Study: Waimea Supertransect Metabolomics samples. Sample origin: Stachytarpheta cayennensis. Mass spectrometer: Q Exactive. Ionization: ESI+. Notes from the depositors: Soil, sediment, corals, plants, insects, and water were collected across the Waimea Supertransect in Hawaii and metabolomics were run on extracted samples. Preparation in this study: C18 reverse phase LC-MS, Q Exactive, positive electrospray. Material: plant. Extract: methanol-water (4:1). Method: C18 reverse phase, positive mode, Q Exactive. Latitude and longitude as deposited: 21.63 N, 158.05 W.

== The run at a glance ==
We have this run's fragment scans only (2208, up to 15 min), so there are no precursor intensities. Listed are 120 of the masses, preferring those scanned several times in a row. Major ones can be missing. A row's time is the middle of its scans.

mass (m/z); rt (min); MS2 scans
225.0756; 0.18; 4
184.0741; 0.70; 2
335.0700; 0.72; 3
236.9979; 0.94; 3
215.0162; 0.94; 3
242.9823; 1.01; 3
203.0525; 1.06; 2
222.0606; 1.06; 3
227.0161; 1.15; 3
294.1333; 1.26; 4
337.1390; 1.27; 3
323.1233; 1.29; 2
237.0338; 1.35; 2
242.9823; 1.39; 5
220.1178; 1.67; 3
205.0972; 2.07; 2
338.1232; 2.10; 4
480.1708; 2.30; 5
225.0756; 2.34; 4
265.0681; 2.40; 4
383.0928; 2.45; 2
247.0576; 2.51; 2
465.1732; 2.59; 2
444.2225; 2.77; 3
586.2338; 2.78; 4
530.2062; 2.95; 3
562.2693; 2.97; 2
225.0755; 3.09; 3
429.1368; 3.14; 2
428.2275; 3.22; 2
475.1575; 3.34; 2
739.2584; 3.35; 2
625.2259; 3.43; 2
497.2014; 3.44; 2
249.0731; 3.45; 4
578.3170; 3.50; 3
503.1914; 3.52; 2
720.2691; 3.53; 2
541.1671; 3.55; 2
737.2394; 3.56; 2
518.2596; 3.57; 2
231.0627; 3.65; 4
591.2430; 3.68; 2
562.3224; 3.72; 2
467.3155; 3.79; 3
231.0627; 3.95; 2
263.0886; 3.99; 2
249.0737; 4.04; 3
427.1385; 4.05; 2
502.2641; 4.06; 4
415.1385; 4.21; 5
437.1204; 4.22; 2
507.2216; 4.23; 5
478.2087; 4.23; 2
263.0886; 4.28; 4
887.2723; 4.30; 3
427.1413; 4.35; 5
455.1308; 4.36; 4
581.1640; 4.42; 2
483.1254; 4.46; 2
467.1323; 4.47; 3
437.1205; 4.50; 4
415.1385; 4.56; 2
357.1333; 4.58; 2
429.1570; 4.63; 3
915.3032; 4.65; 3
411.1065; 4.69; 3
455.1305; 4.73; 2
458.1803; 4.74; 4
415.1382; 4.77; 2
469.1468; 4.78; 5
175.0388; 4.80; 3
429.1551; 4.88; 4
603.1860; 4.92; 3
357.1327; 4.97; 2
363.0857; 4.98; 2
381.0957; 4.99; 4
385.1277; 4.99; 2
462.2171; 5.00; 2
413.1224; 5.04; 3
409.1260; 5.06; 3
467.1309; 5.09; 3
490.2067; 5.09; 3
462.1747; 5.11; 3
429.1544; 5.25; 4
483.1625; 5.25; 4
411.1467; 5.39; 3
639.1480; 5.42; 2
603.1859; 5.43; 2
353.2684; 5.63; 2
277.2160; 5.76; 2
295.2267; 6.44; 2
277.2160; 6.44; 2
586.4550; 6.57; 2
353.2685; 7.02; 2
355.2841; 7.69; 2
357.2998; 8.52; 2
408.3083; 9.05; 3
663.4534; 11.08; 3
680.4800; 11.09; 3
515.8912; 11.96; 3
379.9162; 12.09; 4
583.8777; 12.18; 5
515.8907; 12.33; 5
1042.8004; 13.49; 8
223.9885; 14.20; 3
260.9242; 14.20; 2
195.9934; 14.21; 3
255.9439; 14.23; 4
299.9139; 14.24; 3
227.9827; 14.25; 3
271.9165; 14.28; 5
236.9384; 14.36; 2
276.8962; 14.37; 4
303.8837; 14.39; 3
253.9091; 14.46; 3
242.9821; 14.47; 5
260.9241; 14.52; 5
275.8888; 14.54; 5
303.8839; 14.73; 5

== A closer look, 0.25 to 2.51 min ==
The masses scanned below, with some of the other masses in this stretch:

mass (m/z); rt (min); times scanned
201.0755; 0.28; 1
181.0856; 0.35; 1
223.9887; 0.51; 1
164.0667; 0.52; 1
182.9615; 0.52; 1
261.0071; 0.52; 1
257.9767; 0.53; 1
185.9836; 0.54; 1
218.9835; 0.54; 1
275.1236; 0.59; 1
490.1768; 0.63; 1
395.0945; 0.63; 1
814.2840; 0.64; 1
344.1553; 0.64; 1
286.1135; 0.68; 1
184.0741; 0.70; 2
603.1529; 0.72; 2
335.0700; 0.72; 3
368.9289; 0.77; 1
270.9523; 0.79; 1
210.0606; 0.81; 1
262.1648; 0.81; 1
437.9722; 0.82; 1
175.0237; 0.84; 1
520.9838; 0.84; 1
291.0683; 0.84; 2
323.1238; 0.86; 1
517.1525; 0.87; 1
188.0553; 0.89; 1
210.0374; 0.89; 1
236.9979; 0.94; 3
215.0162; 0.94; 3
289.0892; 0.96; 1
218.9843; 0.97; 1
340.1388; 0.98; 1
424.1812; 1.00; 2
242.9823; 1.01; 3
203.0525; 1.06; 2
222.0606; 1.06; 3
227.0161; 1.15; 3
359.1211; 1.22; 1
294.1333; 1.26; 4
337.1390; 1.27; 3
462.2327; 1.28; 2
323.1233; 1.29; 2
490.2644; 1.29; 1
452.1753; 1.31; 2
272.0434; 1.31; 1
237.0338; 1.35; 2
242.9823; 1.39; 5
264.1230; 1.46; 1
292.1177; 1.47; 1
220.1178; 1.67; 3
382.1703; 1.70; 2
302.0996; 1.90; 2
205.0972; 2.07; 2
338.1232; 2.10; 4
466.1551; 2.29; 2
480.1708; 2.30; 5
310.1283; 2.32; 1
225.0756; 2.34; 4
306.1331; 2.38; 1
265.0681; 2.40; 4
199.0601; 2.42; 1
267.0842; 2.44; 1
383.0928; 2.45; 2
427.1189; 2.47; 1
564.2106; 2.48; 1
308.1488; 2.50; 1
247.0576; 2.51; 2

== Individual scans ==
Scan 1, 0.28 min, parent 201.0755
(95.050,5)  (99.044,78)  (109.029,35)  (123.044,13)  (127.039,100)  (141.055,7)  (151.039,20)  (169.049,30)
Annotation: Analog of 3-hydroxy-4-methoxy-2,3-dihydropyran-6-one (COC1=CC(=O)OCC1O); mass difference +56.0262, +C3H4O. Ion C9H13O5+, neutral C9H12O5. Treat the relationship as a lead only.
Fragment ions:
169.049: C8H9O4+ (loss of CH4O)
151.039: C8H7O3+
141.055: C7H9O3+ (loss of C2H4O2)
127.039: C6H7O3+ (loss of C3H6O2)
123.044: C7H7O2+ (loss of C2H6O3)
109.029: C6H5O2+ (loss of C3H8O3)
99.044: C5H7O2+

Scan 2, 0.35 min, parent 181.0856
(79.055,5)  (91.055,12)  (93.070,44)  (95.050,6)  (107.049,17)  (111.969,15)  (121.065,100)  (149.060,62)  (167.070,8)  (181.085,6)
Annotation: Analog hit: 2,6-Dimethoxy-4-methylphenol | COc1cc(C)cc(OC)c1O | [M+H]+ | delta +12.0000 | +C. Likely C10H12O3, observed as [M+H]+. The formula is firmer than the structure.
Fragment ions:
181.085: C10H13O3+ precursor
149.060: C9H9O2+ (loss of CH4O)
121.065: C8H9O+ (loss of C2H4O2)
107.049: C7H7O+ (loss of C3H6O2)
95.050: C6H7O+ (loss of C4H6O2)
93.070: C7H9+ (loss of C3H4O3)
91.055: C7H7+ (loss of C3H6O3)
79.055: C6H7+

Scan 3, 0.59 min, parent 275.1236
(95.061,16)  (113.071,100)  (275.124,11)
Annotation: Likely formula C11H18N2O6 ([M+H]+, ion C11H19N2O6+).
Fragment ions:
275.124: C11H19N2O6+ precursor
113.071: C5H9N2O+
95.061: C5H7N2+
Possible structures for C11H18N2O6 [M+H]+ (probability):
OCC1OC(OCCc2cnc[nH]2)C(O)C(O)C1O (in silico) 0.20
something else 0.80

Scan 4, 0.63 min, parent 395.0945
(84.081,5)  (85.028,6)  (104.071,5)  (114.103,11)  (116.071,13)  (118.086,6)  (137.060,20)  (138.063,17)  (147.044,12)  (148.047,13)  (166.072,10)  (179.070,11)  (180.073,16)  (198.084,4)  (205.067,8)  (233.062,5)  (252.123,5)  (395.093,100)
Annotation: Small ions: 166.072 C6H8N5O+, 118.086 C5H12NO2+, 116.071 C5H10NO2+, 114.103 C5H12N3+, 104.071 C4H10NO2+, 85.028 C4H5O2+, 84.081 C5H10N+. Commonly read as 84.081 (lysine or pipecolate immonium), though other structures fit. No formula scored well. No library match.

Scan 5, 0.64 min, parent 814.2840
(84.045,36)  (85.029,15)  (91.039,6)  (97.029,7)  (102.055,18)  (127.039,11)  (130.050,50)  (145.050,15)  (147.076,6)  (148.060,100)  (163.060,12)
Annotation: Small ions: 147.076 C5H11N2O3+, 145.050 C6H9O4+, 130.050 C5H8NO3+, 127.039 C6H7O3+, 102.055 C4H8NO2+, 97.029 C5H5O2+, 91.039 C3H7O3+, 85.029 C4H5O2+, 84.045 C4H6NO+. Commonly read as 84.045 (glutamate or glutamine fragment), though other structures fit. No formula scored well. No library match.

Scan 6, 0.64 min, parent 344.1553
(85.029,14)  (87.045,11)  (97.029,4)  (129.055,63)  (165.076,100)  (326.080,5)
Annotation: Ion formula C12H26NO10+; adduct and structure open.
Fragment ions:
165.076: C6H13O5+
129.055: C6H9O3+
97.029: C5H5O2+
87.045: C4H7O2+
85.029: C4H5O2+

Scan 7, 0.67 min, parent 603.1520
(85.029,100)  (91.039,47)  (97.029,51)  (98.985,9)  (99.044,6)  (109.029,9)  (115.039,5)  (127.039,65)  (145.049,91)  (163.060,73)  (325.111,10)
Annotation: Small ions: 127.039 C6H7O3+, 109.029 C6H5O2+, 99.044 C5H7O2+, 97.029 C5H5O2+, 91.039 C3H7O3+, 85.029 C4H5O2+. Ranked ion formulas (unconfirmed): C23H32NaO17+, score 0.16. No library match.

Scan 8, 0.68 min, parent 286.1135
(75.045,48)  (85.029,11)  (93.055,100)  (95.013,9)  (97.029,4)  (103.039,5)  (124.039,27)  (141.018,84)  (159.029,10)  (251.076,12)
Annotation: Ion formula C9H20NO9+; adduct and structure open.
Fragment ions:
251.076: C9H15O8+ (loss of H2O + NH3)
159.029: C6H7O5+
141.018: C6H5O4+
103.039: C4H7O3+
97.029: C5H5O2+
95.013: C5H3O2+
93.055: C3H9O3+
85.029: C4H5O2+
75.045: C3H7O2+

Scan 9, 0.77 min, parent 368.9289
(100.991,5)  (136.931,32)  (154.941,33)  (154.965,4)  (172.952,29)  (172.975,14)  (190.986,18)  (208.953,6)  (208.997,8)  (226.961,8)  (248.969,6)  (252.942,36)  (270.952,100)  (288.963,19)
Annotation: Likely inorganic or metal-containing ion.

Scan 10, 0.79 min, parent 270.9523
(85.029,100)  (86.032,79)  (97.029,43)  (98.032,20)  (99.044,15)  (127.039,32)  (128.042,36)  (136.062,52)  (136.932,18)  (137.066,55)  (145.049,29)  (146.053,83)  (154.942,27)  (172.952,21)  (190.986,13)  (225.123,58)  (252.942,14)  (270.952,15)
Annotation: Likely inorganic or metal-containing ion. A better scan would help confirm this.

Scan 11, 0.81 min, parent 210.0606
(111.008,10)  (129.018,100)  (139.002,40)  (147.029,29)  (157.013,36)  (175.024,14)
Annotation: C6H8O7, seen as [M+NH4]+. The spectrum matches Citric acid, O=C(O)CC(O)(CC(=O)O)C(=O)O (MSI level 2).
Fragment ions:
175.024: C6H7O6+ (loss of H2O + NH3)
157.013: C6H5O5+ (loss of 2 H2O + NH3)
147.029: C5H7O5+ (loss of CH5NO2)
129.018: C5H5O4+
111.008: C5H3O3+

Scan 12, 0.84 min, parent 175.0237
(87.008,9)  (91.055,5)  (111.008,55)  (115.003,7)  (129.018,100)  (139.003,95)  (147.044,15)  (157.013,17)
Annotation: Appears at about the same time as scan 11, and together they fit one molecule, C6H8O7, as [M+NH4]+ there and [M+H-H2O]+ here. So this ion is probably C6H7O6+.
Fragment ions:
157.013: C6H5O5+ (loss of H2O)
129.018: C5H5O4+ (loss of CH2O2)
115.003: C4H3O4+ (loss of C2H4O2)
111.008: C5H3O3+ (loss of CH2O2 + H2O)
87.008: C3H3O3+ (loss of C3H4O3)

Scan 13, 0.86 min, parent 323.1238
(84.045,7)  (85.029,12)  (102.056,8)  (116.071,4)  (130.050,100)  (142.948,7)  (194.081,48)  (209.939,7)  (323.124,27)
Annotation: Ion formula C15H19N2O6+; adduct and structure open.
Fragment ions:
323.124: C15H19N2O6+ precursor
194.081: C10H12NO3+
130.050: C5H8NO3+
116.071: C5H10NO2+
102.056: C4H8NO2+
85.029: C4H5O2+
84.045: C4H6NO+

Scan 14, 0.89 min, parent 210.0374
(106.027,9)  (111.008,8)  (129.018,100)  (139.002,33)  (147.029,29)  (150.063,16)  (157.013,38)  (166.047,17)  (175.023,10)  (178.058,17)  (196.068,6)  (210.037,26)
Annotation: Ion formula C7H9NNaO5+; adduct and structure open. Class: Carboxylic acids and derivatives. Another ion of the same compound would help confirm this.
Fragment ions:
210.037: C7H9NNaO5+ precursor
166.047: C6H9NNaO3+ (loss of CO2)
157.013: C6H5O5+ (loss of CH4NNa)
147.029: C5H7O5+ (loss of C2H2NNa)
129.018: C5H5O4+ (loss of C2H4NNaO)
111.008: C5H3O3+ (loss of C2H6NNaO2)
106.027: C4H5NNaO+

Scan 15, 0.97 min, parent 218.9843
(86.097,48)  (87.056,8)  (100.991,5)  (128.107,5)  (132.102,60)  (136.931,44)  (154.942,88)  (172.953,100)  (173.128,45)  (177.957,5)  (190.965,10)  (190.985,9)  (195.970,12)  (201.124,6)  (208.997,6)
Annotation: No formula scored well. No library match.

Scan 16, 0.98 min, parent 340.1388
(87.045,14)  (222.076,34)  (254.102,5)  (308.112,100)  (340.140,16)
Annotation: Ion formula C16H22NO7+; adduct and structure open.
Fragment ions:
340.140: C16H22NO7+ precursor
308.112: C15H18NO6+ (loss of CH4O)
254.102: C12H16NO5+ (loss of C4H6O2)
222.076: C11H12NO4+
87.045: C4H7O2+

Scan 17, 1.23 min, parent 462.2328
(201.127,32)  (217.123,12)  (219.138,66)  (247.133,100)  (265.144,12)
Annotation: Likely formula C21H32O10 ([M+NH4]+, ion C21H36NO10+).
Fragment ions:
265.144: C15H21O4+
247.133: C15H19O3+
219.138: C14H19O2+
217.123: C14H17O2+
201.127: C14H17O+

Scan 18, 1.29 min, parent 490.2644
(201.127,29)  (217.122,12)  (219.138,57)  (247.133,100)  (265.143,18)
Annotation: Best ion formula, uncertain: C23H40NO10+.
Fragment ions:
265.143: C15H21O4+
247.133: C15H19O3+
219.138: C14H19O2+
217.122: C14H17O2+
201.127: C14H17O+

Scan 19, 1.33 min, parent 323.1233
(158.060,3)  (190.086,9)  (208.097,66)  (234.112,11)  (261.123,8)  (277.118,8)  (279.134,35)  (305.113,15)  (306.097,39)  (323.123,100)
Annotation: Likely formula C15H18N2O6 ([M+H]+, ion C15H19N2O6+).
Fragment ions:
323.123: C15H19N2O6+ precursor
306.097: C15H16NO6+ (loss of NH3)
305.113: C15H17N2O5+ (loss of H2O)
279.134: C14H19N2O4+ (loss of CO2)
277.118: C14H17N2O4+ (loss of CH2O2)
261.123: C14H17N2O3+ (loss of CH2O3)
234.112: C13H16NO3+ (loss of C2H3NO3)
208.097: C11H14NO3+
190.086: C11H12NO2+
158.060: C10H8NO+

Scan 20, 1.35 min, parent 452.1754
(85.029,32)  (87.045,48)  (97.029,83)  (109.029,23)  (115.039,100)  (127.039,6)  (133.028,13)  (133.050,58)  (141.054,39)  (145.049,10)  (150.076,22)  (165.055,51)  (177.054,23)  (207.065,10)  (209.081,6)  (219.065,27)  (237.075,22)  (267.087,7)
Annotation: Ion formula C18H30NO12+; adduct and structure open.
Fragment ions:
237.075: C12H13O5+
219.065: C12H11O4+
209.081: C11H13O4+
207.065: C11H11O4+
177.054: C10H9O3+
165.055: C9H9O3+
150.076: C5H12NO4+
145.049: C6H9O4+
141.054: C7H9O3+
133.050: C5H9O4+
133.028: C8H5O2+
127.039: C6H7O3+
115.039: C5H7O3+
109.029: C6H5O2+
97.029: C5H5O2+
87.045: C4H7O2+
85.029: C4H5O2+

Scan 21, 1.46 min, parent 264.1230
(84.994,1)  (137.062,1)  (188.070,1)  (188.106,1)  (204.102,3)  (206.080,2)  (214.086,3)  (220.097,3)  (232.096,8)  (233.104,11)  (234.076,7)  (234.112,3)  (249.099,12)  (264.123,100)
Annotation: Ion formula C14H18NO4+; adduct and structure open.
Fragment ions:
264.123: C14H18NO4+ precursor
249.099: C13H15NO4+•
234.112: C13H16NO3+ (loss of CH2O)
234.076: C12H12NO4+ (loss of C2H6)
233.104: C13H15NO3+•
232.096: C13H14NO3+ (loss of CH4O)
220.097: C12H14NO3+ (loss of C2H4O)
214.086: C13H12NO2+
204.102: C12H14NO2+ (loss of C2H4O2)
188.106: C12H14NO+ (loss of C2H4O3)
188.070: C11H10NO2+ (loss of C3H8O2)

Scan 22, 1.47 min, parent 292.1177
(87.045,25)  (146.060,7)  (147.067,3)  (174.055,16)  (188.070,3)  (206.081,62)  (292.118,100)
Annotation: Best ion formula, uncertain: C15H18NO5+.
Fragment ions:
292.118: C15H18NO5+ precursor
206.081: C11H12NO3+ (loss of C4H6O2)
188.070: C11H10NO2+
174.055: C10H8NO2+
146.060: C9H8NO+
87.045: C4H7O2+

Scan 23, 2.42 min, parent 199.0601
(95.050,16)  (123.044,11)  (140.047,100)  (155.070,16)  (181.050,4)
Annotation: [M+H]+, C9H10O5, COc1cc(C(=O)O)cc(OC)c1O, Syringic acid [level 2].
Fragment ions:
181.050: C9H9O4+ (loss of H2O)
155.070: C8H11O3+ (loss of CO2)
140.047: C7H8O3+•
123.044: C7H7O2+ (loss of C2H4O3)
95.050: C6H7O+

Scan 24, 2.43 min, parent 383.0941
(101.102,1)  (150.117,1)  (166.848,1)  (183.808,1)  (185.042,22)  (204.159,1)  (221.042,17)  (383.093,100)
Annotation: Losses from the precursor: C6H10O5 to 221.042. Ranked ion formulas (unconfirmed): C21H19O5S+, score 0.19; C15H20NaO10+, score 0.17. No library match.

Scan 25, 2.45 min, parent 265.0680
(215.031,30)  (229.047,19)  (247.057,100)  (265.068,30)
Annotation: Best ion formula, uncertain: C11H14NaO6+.
Fragment ions:
265.068: C11H14NaO6+ precursor
247.057: C11H12NaO5+ (loss of H2O)
Possible structures for C11H14O6 [M+Na]+ (probability):
COC(=O)C1=COC(O)C2C(CO)=CCC12O (in silico) 0.11
COC(=O)C1=COC(O)=C2C(C)(O)CCC12O 0.06
COC(=O)C1=COC(O)C2C(C)=CC(O)C12O 0.06
COC(=O)C1=COC(O)C2C1C=CC2(O)CO 0.05
something else 0.72

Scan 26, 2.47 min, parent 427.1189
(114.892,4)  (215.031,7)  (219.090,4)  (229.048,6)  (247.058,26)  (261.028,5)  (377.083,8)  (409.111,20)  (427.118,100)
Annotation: Ion C16H18ClF2N8O2+; neutral C16H17ClF2N8O2, RDBE 11; structure open.
Fragment ions:
427.118: C16H18ClF2N8O2+ precursor
409.111: C16H16ClF2N8O+ (loss of H2O)
377.083: C15H12ClF2N8+
229.048: C9H5N6O2+
219.090: C9H16ClN2O2+

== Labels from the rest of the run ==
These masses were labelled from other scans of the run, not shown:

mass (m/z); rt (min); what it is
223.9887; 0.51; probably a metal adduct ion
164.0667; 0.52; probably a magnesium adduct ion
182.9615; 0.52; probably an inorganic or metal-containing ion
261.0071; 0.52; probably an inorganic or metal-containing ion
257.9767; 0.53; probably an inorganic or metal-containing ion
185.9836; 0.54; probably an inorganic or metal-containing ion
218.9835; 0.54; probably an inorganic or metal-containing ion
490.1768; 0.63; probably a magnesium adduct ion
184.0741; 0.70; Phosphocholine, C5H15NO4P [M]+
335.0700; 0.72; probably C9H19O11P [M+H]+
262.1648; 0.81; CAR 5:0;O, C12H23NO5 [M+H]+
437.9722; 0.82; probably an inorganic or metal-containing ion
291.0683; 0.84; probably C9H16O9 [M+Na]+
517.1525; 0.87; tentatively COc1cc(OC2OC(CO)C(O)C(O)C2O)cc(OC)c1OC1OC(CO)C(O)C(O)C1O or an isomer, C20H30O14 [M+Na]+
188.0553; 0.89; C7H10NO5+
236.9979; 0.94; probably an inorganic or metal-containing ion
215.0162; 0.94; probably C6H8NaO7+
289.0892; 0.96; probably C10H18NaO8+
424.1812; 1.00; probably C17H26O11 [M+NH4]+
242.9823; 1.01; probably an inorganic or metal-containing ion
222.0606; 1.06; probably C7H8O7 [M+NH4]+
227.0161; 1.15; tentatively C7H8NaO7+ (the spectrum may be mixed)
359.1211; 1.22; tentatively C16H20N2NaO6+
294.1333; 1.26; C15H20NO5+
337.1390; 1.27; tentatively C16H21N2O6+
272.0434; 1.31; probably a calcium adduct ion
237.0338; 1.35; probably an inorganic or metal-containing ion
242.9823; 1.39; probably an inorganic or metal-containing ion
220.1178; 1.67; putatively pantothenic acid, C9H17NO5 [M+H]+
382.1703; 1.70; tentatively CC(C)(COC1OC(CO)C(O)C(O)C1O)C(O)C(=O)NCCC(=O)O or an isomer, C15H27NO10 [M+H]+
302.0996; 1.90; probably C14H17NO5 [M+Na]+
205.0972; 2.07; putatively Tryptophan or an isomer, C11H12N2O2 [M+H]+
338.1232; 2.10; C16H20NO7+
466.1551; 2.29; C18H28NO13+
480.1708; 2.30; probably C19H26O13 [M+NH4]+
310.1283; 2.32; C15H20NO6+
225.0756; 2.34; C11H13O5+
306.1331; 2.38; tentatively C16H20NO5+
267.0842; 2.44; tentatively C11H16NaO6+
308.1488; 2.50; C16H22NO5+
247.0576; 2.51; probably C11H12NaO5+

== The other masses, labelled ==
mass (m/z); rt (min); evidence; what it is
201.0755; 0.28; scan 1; C9H13O5+
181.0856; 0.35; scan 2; probably C10H12O3 [M+H]+
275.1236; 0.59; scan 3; probably C11H18N2O6 [M+H]+
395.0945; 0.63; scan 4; no label
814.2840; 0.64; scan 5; no label
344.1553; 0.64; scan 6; C12H26NO10+
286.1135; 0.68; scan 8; C9H20NO9+
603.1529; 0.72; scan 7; no label
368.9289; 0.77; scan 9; probably an inorganic or metal-containing ion
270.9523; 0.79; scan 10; probably an inorganic or metal-containing ion
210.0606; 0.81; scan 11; putatively Citric acid, C6H8O7 [M+NH4]+
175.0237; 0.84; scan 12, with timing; probably [M+H-H2O]+ of the molecule that gives 210.0606 (putatively Citric acid)
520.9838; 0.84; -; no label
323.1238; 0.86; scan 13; C15H19N2O6+
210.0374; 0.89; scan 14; probably C7H9NNaO5+
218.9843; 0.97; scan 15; no label
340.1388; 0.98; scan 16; C16H22NO7+
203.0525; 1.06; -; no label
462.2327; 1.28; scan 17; probably C21H32O10 [M+NH4]+
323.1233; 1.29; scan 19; probably C15H18N2O6 [M+H]+
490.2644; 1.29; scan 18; tentatively C23H40NO10+
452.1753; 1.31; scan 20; C18H30NO12+
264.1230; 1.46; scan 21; C14H18NO4+
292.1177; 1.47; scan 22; tentatively C15H18NO5+
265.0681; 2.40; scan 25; tentatively C11H14NaO6+
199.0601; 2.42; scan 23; putatively Syringic acid, C9H10O5 [M+H]+
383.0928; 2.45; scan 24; no label
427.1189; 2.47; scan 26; C16H18ClF2N8O2+
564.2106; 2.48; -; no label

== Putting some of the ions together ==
- At 0.81 min, 2 masses probably come from one molecule, putatively Citric acid (C6H8O7): 210.0606 [M+NH4]+ and 175.0237 [M+H-H2O]+.